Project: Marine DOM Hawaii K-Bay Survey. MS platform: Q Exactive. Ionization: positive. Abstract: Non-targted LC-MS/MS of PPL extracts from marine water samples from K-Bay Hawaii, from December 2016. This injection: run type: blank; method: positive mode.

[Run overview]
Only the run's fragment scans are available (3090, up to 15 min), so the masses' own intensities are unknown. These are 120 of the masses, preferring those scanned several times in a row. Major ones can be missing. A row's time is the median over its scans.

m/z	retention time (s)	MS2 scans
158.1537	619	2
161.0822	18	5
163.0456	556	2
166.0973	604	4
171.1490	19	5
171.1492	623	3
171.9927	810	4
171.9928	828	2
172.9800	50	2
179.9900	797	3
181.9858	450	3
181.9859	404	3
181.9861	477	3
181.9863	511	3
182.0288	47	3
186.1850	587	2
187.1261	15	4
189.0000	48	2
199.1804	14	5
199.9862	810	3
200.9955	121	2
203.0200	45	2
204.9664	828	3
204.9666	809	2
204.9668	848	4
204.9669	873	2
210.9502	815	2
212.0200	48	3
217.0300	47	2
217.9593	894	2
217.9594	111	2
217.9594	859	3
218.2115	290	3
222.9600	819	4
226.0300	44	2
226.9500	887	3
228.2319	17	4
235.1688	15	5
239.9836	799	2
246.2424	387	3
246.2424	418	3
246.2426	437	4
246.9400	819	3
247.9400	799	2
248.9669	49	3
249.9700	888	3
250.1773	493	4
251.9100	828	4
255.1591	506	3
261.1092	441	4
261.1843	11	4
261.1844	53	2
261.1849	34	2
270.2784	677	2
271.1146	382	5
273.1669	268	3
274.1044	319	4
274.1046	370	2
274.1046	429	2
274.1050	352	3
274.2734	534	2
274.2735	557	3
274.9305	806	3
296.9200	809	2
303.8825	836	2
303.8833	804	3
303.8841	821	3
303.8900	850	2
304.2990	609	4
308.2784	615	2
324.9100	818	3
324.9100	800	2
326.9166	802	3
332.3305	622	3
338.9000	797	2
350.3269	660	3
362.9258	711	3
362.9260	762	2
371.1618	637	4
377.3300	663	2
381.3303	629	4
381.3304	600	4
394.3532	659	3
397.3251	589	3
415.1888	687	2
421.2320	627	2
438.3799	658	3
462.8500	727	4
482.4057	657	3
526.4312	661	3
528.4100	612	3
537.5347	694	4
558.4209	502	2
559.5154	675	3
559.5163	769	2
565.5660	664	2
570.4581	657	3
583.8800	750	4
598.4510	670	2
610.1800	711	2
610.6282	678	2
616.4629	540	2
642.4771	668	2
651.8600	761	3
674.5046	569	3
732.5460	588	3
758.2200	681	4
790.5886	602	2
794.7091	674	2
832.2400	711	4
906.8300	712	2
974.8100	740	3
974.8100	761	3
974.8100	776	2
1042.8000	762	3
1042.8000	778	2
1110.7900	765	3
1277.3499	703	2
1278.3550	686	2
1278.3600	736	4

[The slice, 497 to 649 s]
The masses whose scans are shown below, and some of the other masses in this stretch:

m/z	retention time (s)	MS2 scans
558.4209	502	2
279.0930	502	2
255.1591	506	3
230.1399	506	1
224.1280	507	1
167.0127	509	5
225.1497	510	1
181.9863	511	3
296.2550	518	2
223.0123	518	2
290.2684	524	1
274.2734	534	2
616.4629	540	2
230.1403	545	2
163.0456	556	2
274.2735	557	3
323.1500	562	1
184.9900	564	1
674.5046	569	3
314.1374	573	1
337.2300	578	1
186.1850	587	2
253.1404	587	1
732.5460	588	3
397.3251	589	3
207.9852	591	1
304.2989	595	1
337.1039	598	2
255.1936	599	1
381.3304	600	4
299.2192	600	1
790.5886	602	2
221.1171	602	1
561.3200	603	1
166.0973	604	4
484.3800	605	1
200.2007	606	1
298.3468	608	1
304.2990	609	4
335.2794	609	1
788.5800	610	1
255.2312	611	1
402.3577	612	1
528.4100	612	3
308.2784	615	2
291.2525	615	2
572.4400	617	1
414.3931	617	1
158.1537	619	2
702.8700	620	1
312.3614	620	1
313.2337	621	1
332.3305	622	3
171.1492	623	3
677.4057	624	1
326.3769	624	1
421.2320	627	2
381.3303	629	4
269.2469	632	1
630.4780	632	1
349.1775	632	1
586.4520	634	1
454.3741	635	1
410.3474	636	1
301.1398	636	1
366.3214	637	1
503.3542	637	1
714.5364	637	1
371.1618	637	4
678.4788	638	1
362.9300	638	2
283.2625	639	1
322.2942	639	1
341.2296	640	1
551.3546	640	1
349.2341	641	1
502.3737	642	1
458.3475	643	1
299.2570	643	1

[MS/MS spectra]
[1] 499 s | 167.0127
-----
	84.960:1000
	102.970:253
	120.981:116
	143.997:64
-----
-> Reads as inorganic or metal-containing ion. (p = 0.80)

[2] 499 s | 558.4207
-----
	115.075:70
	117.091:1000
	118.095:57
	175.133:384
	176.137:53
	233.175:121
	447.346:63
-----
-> [M+NH4]+ of C27H56O10; best candidate, uncertain: PPG (9), CC(O)COC(C)COC(C)COC(C)COC(C)COC(C)COC(C)COC(C)COC(C)CO. (p = 0.66). Class: Organooxygen compounds.
Fragment ions: 115.075: C6H11O2+ | 117.091: C6H13O2+ | 175.133: C9H19O3+ | 233.175: C12H25O4+
Ranked candidates for C27H56O10 [M+NH4]+: PPG (9), CC(O)COC(C)COC(C)COC(C)COC(C)COC(C)COC(C)COC(C)COC(C)CO, p=0.66 | not listed, p=0.34

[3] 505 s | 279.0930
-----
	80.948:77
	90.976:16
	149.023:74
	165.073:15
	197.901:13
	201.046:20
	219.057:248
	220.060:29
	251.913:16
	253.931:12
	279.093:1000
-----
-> Tentative composition C18H16OP+.

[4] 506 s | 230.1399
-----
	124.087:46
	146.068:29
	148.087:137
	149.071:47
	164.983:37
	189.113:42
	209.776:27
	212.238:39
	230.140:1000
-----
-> Ion formula C12H16N5+; adduct and structure open. (p = 0.98). Class: Diazines. A better scan would help confirm this.
Fragment ions: 124.087: C6H10N3+ (C6H6N2 lost) | 148.087: C8H10N3+ (C4H6N2 lost) | 189.113: C10H13N4+ (C2H3N lost) | 230.140: precursor

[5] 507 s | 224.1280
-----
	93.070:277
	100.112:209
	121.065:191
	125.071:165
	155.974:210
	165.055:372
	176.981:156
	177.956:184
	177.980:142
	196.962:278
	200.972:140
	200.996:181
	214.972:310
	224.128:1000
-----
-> Tentative composition C12H18NO3+. Some main peaks are unassigned, so the spectrum may be mixed.

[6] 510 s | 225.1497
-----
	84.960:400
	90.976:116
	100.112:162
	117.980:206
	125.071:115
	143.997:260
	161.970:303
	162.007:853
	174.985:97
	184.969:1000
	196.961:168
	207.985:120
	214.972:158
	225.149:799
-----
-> Tentative composition C13H21O3+. A better scan would help confirm this. Some main peaks are unassigned, so the spectrum may be mixed.

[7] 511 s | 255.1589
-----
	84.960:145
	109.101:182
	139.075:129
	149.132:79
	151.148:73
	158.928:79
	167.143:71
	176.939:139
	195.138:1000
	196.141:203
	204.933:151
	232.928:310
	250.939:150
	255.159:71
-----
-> Likely formula C14H22O4 ([M+H]+, ion C14H23O4+). (p = 0.89).
Fragment ions: 109.101: C8H13+ (C6H10O4 lost) | 139.075: C8H11O2+ (C6H12O2 lost) | 149.132: C11H17+ (C3H6O4 lost) | 151.148: C11H19+ (C3H4O4 lost) | 167.143: C11H19O+ (C3H4O3 lost) | 195.138: C12H19O2+ (C2H4O2 lost) | 255.159: precursor

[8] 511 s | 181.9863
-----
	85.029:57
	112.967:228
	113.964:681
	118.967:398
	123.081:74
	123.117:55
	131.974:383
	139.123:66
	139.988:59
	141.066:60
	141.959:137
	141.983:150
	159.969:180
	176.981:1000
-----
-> Reads as inorganic or metal-containing ion. (p = 0.80)

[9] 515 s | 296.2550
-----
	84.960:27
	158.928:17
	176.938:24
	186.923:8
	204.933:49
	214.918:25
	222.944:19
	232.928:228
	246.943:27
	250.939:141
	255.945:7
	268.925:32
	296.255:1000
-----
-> Reads as inorganic or metal-containing ion. (p = 0.80)

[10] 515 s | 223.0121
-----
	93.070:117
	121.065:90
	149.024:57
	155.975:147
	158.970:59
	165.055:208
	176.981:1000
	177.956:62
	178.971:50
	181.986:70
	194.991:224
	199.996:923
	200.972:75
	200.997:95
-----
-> Reads as metal adduct ion. (p = 0.56)

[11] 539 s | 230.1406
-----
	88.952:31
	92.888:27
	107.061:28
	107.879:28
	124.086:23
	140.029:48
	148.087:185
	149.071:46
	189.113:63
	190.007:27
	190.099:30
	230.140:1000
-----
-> Ion formula C12H16N5+; adduct and structure open. A better scan would help confirm this. (p = 0.97).
Fragment ions: 107.061: C6H7N2+ (C6H9N3 lost) | 124.086: C6H10N3+ (C6H6N2 lost) | 148.087: C8H10N3+ (C4H6N2 lost) | 189.113: C10H13N4+ (C2H3N lost) | 230.140: precursor

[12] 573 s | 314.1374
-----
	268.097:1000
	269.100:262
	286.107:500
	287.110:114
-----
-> [M+H]+ of C18H19NO4: Coumarin 314, CCOC(=O)c1cc2cc3c4c(c2oc1=O)CCCN4CCC3. (p = 0.94). Class: Coumarins and derivatives.
Fragment ions: 268.097: C16H14NO3+ (C2H6O lost) | 286.107: C16H16NO4+ (C2H4 lost)
Ranked candidates for C18H19NO4 [M+H]+: Coumarin 314, CCOC(=O)c1cc2cc3c4c(c2oc1=O)CCCN4CCC3, p=0.94 | not listed, p=0.06

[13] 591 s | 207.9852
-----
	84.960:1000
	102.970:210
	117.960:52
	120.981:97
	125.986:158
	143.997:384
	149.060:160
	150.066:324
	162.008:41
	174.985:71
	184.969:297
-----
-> Reads as inorganic or metal-containing ion. (p = 0.80)

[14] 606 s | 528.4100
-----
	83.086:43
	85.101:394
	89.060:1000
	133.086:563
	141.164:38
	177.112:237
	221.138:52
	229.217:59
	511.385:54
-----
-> Likely formula C26H54O9 ([M+NH4]+, ion C26H58NO9+). (p = 0.96). Class: Organooxygen compounds.
Fragment ions: 83.086: C6H11+ | 85.101: C6H13+ | 89.060: C4H9O2+ | 133.086: C6H13O3+ | 177.112: C8H17O4+ | 221.138: C10H21O5+ | 229.217: C14H29O2+ | 511.385: C26H55O9+ (NH3 lost)
Ranked candidates for C26H54O9 [M+NH4]+: CCCCCCCCCCOCCOCCOCCOCCOCCOCCOCCOCCO, p=0.47 | CC(C)CCCCCCCOCCOCCOCCOCCOCCOCCOCCOCCO, p=0.08 | CCCCCC(CCC)COCCOCCOCCOCCOCCOCCOCCOCCO, p=0.04 | not listed, p=0.41

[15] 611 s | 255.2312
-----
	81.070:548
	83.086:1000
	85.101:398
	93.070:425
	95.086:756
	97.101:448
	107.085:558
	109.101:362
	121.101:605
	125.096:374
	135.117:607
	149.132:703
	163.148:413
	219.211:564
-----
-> Likely formula C16H30O2 ([M+H]+, ion C16H31O2+). (p = 0.83).
Fragment ions: 81.070: C6H9+ (C10H22O2 lost) | 83.086: C6H11+ (C10H20O2 lost) | 85.101: C6H13+ (C10H18O2 lost) | 93.070: C7H9+ | 95.086: C7H11+ (C9H20O2 lost) | 97.101: C7H13+ (C9H18O2 lost) | 107.085: C8H11+ | 109.101: C8H13+ (C8H18O2 lost) | 121.101: C9H13+ | 125.096: C8H13O+ (C8H18O lost) | 135.117: C10H15+ | 219.211: C16H27+ (2 H2O lost)

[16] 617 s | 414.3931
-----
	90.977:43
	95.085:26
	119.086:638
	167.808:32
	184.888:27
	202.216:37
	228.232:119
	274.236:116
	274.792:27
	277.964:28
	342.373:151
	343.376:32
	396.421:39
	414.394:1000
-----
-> Ion formula C25H52NO3+; adduct and structure open. (p = 0.96).
Fragment ions: 95.085: C7H11+ | 119.086: C9H11+ | 202.216: C12H28NO+ | 228.232: C14H30NO+ (C11H22O2 lost) | 274.236: C15H32NO3+ (C10H20 lost) | 342.373: C22H48NO+ (C3H4O2 lost) | 414.394: precursor

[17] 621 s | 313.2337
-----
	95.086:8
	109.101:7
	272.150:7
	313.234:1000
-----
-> Likely formula C16H34O4 ([M+Na]+, ion C16H34NaO4+). (p = 0.93). Class: Organooxygen compounds. This ion alone may not settle the call.
Fragment ions: 95.086: C7H11+ | 109.101: C8H13+ | 313.234: precursor

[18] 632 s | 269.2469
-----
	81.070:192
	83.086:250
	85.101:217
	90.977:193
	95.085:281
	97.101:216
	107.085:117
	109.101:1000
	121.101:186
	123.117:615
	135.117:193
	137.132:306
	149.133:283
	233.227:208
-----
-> Likely formula C17H32O2 ([M+H]+, ion C17H33O2+). (p = 0.83).
Fragment ions: 81.070: C6H9+ (C11H24O2 lost) | 83.086: C6H11+ (C11H22O2 lost) | 85.101: C6H13+ (C11H20O2 lost) | 95.085: C7H11+ (C10H22O2 lost) | 97.101: C7H13+ (C10H20O2 lost) | 107.085: C8H11+ | 109.101: C8H13+ (C9H20O2 lost) | 121.101: C9H13+ | 123.117: C9H15+ (C8H18O2 lost) | 135.117: C10H15+ | 137.132: C10H17+ (C7H16O2 lost) | 233.227: C17H29+ (2 H2O lost)
Ranked candidates for C17H32O2 [M+H]+: CC(O)CC1C(C)(O)CCC2C(C)(C)CCCC21C, p=0.16 | not listed, p=0.84

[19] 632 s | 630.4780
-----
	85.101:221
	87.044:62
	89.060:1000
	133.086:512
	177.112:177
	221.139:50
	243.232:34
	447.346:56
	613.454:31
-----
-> [M+NH4]+ of C31H64O11; a weak lead is CCCCCCCCCCCOCCOCCOCCOCCOCCOCCOCCOCCOCCOCCO or something close to it. (p = 0.58). Class: Organooxygen compounds.
Fragment ions: 85.101: C6H13+ | 87.044: C4H7O2+ | 89.060: C4H9O2+ | 133.086: C6H13O3+ | 177.112: C8H17O4+ | 221.139: C10H21O5+

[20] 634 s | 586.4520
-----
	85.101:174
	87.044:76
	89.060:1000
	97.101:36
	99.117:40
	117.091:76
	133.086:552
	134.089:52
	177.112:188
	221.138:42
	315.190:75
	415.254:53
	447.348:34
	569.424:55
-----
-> Likely CCCCCCCCCCCOCCOCCOCCOCCOCCOCCOCCOCCOCCO or a close isomer (C29H60O10, [M+NH4]+). (p = 0.70). Class: Organooxygen compounds.
Fragment ions: 85.101: C6H13+ | 87.044: C4H7O2+ | 89.060: C4H9O2+ | 117.091: C6H13O2+ | 133.086: C6H13O3+ | 177.112: C8H17O4+ | 221.138: C10H21O5+ | 415.254: C18H39O10+ (C11H25N lost) | 569.424: C29H61O10+ (NH3 lost)

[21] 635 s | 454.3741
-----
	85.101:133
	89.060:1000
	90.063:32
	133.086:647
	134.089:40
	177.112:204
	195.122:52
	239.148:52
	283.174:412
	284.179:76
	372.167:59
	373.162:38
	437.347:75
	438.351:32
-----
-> [M+NH4]+ of C23H48O7; a weak lead is CCCCCCCCCCCOCCOCCOCCOCCOCCOCCO or something close to it. (p = 0.65). Class: Organooxygen compounds.
Fragment ions: 85.101: C6H13+ | 89.060: C4H9O2+ | 133.086: C6H13O3+ | 177.112: C8H17O4+ | 195.122: C8H19O5+ | 239.148: C10H23O6+ | 283.174: C12H27O7+ (C11H25N lost) | 437.347: C23H49O7+ (NH3 lost)

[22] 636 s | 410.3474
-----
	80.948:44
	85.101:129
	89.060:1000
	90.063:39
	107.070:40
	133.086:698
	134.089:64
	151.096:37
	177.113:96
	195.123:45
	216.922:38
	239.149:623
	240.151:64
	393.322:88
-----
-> [M+NH4]+ of C21H44O6; a weak lead is 2-[2-[2-[2-(2-undecoxyethoxy)ethoxy]ethoxy]ethoxy]ethanol, CCCCCCCCCCCOCCOCCOCCOCCOCCO or something close to it. (p = 0.66). Class: Organooxygen compounds.
Fragment ions: 85.101: C6H13+ | 195.123: C8H19O5+ | 239.149: C10H23O6+ (C11H25N lost) | 393.322: C21H45O6+ (NH3 lost)

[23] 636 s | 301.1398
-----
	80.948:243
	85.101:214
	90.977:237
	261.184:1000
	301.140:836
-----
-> Ion formula C16H22NaO4+; adduct and structure open. A better scan would help confirm this.

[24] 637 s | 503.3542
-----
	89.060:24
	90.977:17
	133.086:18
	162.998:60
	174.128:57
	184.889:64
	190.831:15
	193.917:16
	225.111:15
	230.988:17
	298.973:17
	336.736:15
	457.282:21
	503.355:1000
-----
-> Tentative composition C25H52NaO8+. This ion alone may not settle the call.

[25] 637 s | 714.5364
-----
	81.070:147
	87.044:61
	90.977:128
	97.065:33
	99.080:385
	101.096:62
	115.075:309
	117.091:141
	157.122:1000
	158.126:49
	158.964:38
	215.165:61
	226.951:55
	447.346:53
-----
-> Tentative composition C36H76NO12+. (p = 0.69).
Fragment ions: 81.070: C6H9+ | 87.044: C4H7O2+ | 99.080: C6H11O+ | 101.096: C6H13O+ | 115.075: C6H11O2+ | 117.091: C6H13O2+ | 157.122: C9H17O2+ | 215.165: C12H23O3+
Ranked candidates for C36H72O12 [M+NH4]+: C=CCOCC(C)OCC(C)OCC(C)OCC(C)OCC(C)OCC(C)OCC(C)OCC(C)OCC(C)OCC(C)OCC(C)O (in silico), p=0.17 | not listed, p=0.83

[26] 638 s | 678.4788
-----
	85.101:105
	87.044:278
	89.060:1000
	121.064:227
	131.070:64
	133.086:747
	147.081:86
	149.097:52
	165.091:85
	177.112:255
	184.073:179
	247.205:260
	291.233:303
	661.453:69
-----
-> [M+NH4]+ of C35H64O11; a weak lead is CCCCCCCCCc1ccc(OCCOCCOCCOCCOCCOCCOCCOCCOCCOCCO)cc1 or something close to it. (p = 0.52).
Fragment ions: 85.101: C6H13+ | 87.044: C4H7O2+ | 89.060: C4H9O2+ | 121.064: C8H9O+ | 131.070: C6H11O3+ | 133.086: C6H13O3+ | 147.081: C10H11O+ | 149.097: C10H13O+ | 165.091: C10H13O2+ | 177.112: C8H17O4+ | 247.205: C17H27O+ | 291.233: C19H31O2+ | 661.453: C35H65O11+ (NH3 lost)
Ranked candidates for C35H64O11 [M+NH4]+: CCCCCCCCCc1ccc(OCCOCCOCCOCCOCCOCCOCCOCCOCCOCCO)cc1, p=0.17 | CCCCCCC(C)(C)c1ccc(OCCOCCOCCOCCOCCOCCOCCOCCOCCOCCO)cc1, p=0.14 | CC(C)CC(C)CC(C)c1ccc(OCCOCCOCCOCCOCCOCCOCCOCCOCCOCCO)cc1, p=0.06 | not listed, p=0.63

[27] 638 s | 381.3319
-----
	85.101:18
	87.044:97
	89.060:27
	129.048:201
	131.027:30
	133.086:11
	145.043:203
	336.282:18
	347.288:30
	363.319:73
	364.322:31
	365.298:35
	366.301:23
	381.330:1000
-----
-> Mass differences fit H2O to 363.319. Formula: undetermined. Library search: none.

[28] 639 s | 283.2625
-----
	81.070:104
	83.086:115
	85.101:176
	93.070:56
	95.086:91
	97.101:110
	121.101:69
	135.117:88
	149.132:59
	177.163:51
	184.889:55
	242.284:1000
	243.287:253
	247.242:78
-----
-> Likely formula C18H34O2 ([M+H]+, ion C18H35O2+). Some main peaks are unassigned, so the spectrum may be mixed.

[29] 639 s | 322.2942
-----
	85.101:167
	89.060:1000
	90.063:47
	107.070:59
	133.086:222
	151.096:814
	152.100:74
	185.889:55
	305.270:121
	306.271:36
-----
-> [M+NH4]+ of C17H36O4; a weak lead is 2-[2-(2-undecoxyethoxy)ethoxy]ethanol, CCCCCCCCCCCOCCOCCOCCO or something close to it. (p = 0.69). Class: Organooxygen compounds.
Fragment ions: 85.101: C6H13+ | 107.070: C4H11O3+ | 151.096: C6H15O4+ (C11H25N lost) | 305.270: C17H37O4+ (NH3 lost)

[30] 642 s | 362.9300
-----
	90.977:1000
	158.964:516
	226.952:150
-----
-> Reads as salt cluster ion. (p = 0.97)

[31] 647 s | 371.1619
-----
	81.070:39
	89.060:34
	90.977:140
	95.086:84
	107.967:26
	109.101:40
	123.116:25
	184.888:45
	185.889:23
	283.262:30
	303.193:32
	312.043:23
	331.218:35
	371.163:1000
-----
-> Reads as metal adduct ion. A better scan would help confirm this. (p = 0.83)

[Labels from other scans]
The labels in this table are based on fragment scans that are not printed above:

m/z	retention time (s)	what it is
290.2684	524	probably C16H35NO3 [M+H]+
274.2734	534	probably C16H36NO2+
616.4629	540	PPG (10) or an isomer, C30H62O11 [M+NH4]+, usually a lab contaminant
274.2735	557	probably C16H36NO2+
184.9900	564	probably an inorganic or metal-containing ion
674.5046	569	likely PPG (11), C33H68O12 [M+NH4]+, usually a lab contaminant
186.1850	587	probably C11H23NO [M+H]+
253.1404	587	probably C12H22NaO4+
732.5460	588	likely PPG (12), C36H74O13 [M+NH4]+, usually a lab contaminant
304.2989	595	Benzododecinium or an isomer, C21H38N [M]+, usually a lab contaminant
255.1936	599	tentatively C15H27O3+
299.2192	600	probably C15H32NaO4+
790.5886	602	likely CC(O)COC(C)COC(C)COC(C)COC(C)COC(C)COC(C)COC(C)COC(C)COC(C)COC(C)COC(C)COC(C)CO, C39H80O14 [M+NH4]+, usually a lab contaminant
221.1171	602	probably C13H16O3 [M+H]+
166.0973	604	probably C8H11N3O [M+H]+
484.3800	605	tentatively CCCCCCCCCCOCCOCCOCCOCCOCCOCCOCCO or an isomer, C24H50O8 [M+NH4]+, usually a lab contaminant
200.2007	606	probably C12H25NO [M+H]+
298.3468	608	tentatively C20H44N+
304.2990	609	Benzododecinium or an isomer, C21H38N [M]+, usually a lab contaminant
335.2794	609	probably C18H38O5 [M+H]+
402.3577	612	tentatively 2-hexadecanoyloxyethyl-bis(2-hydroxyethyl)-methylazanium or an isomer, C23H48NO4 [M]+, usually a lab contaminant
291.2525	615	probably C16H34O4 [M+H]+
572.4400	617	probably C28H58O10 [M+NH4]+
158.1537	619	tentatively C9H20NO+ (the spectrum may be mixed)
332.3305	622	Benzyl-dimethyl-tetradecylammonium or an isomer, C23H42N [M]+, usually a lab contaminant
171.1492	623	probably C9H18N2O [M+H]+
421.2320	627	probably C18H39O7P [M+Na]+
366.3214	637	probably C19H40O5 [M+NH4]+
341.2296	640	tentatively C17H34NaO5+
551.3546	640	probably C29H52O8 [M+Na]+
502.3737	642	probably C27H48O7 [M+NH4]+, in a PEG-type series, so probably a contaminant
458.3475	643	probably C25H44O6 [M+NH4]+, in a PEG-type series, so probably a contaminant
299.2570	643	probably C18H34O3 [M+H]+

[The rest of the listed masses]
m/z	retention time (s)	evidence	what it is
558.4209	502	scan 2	tentatively PPG (9), C27H56O10 [M+NH4]+, usually a lab contaminant
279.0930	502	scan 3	tentatively C18H16OP+
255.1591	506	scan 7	probably C14H22O4 [M+H]+
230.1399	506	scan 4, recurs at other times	probably C12H16N5+ (perhaps background, or a peak's tail)
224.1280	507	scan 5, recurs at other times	tentatively C12H18NO3+ (the spectrum may be mixed) (perhaps background, or a peak's tail)
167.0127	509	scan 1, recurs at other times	probably an inorganic or metal-containing ion (perhaps background, or a peak's tail)
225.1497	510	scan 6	tentatively C13H21O3+ (the spectrum may be mixed)
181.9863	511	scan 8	probably an inorganic or metal-containing ion
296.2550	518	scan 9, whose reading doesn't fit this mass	unassigned
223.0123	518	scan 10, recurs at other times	probably a metal adduct ion (perhaps background, or a peak's tail)
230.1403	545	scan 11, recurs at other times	probably C12H16N5+ (perhaps background, or a peak's tail)
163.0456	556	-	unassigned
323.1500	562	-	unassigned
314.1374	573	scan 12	Coumarin 314, C18H19NO4 [M+H]+, usually a lab contaminant
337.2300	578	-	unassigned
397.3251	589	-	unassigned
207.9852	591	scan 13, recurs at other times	probably an inorganic or metal-containing ion (perhaps background, or a peak's tail)
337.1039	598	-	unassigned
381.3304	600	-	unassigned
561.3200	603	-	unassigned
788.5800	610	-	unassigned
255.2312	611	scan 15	probably C16H30O2 [M+H]+
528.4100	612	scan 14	probably C26H54O9 [M+NH4]+
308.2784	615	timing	probably [M+NH4]+ of the molecule that gives 291.2525 (C16H34O4)
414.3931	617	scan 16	C25H52NO3+
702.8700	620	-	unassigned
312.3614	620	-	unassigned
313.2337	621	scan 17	probably C16H34O4 [M+Na]+
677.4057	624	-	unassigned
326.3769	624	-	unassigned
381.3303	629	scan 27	unassigned
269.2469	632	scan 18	probably C17H32O2 [M+H]+
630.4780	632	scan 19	tentatively CCCCCCCCCCCOCCOCCOCCOCCOCCOCCOCCOCCOCCOCCO or an isomer, C31H64O11 [M+NH4]+, usually a lab contaminant
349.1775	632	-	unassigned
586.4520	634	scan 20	likely CCCCCCCCCCCOCCOCCOCCOCCOCCOCCOCCOCCOCCO or an isomer, C29H60O10 [M+NH4]+, usually a lab contaminant
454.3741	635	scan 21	tentatively CCCCCCCCCCCOCCOCCOCCOCCOCCOCCO or an isomer, C23H48O7 [M+NH4]+, usually a lab contaminant
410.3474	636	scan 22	tentatively 2-[2-[2-[2-(2-undecoxyethoxy)ethoxy]ethoxy]ethoxy]ethanol or an isomer, C21H44O6 [M+NH4]+, usually a lab contaminant
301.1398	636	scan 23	probably C16H22NaO4+
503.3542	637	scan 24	tentatively C25H52NaO8+
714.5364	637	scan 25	tentatively C36H76NO12+
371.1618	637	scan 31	probably a metal adduct ion
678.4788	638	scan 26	tentatively CCCCCCCCCc1ccc(OCCOCCOCCOCCOCCOCCOCCOCCOCCOCCO)cc1 or an isomer, C35H64O11 [M+NH4]+, usually a lab contaminant
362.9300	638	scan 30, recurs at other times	probably a salt cluster ion (perhaps background, or a peak's tail)
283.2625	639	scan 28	probably C18H34O2 [M+H]+ (the spectrum may be mixed)
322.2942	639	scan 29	tentatively 2-[2-(2-undecoxyethoxy)ethoxy]ethanol or an isomer, C17H36O4 [M+NH4]+, usually a lab contaminant
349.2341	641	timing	probably [M+2Na-H]+ of the molecule that gives 322.2942 (tentatively 2-[2-(2-undecoxyethoxy)ethoxy]ethanol or an isomer), usually a lab contaminant

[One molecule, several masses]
- At 615 s, 2 masses probably come from one molecule, C16H34O4: 291.2525 [M+H]+ and 308.2784 [M+NH4]+.
- At 639 s, 2 masses probably come from one molecule, tentatively 2-[2-(2-undecoxyethoxy)ethoxy]ethanol or an isomer (C17H36O4), usually a lab contaminant: 322.2942 [M+NH4]+ and 349.2341 [M+2Na-H]+.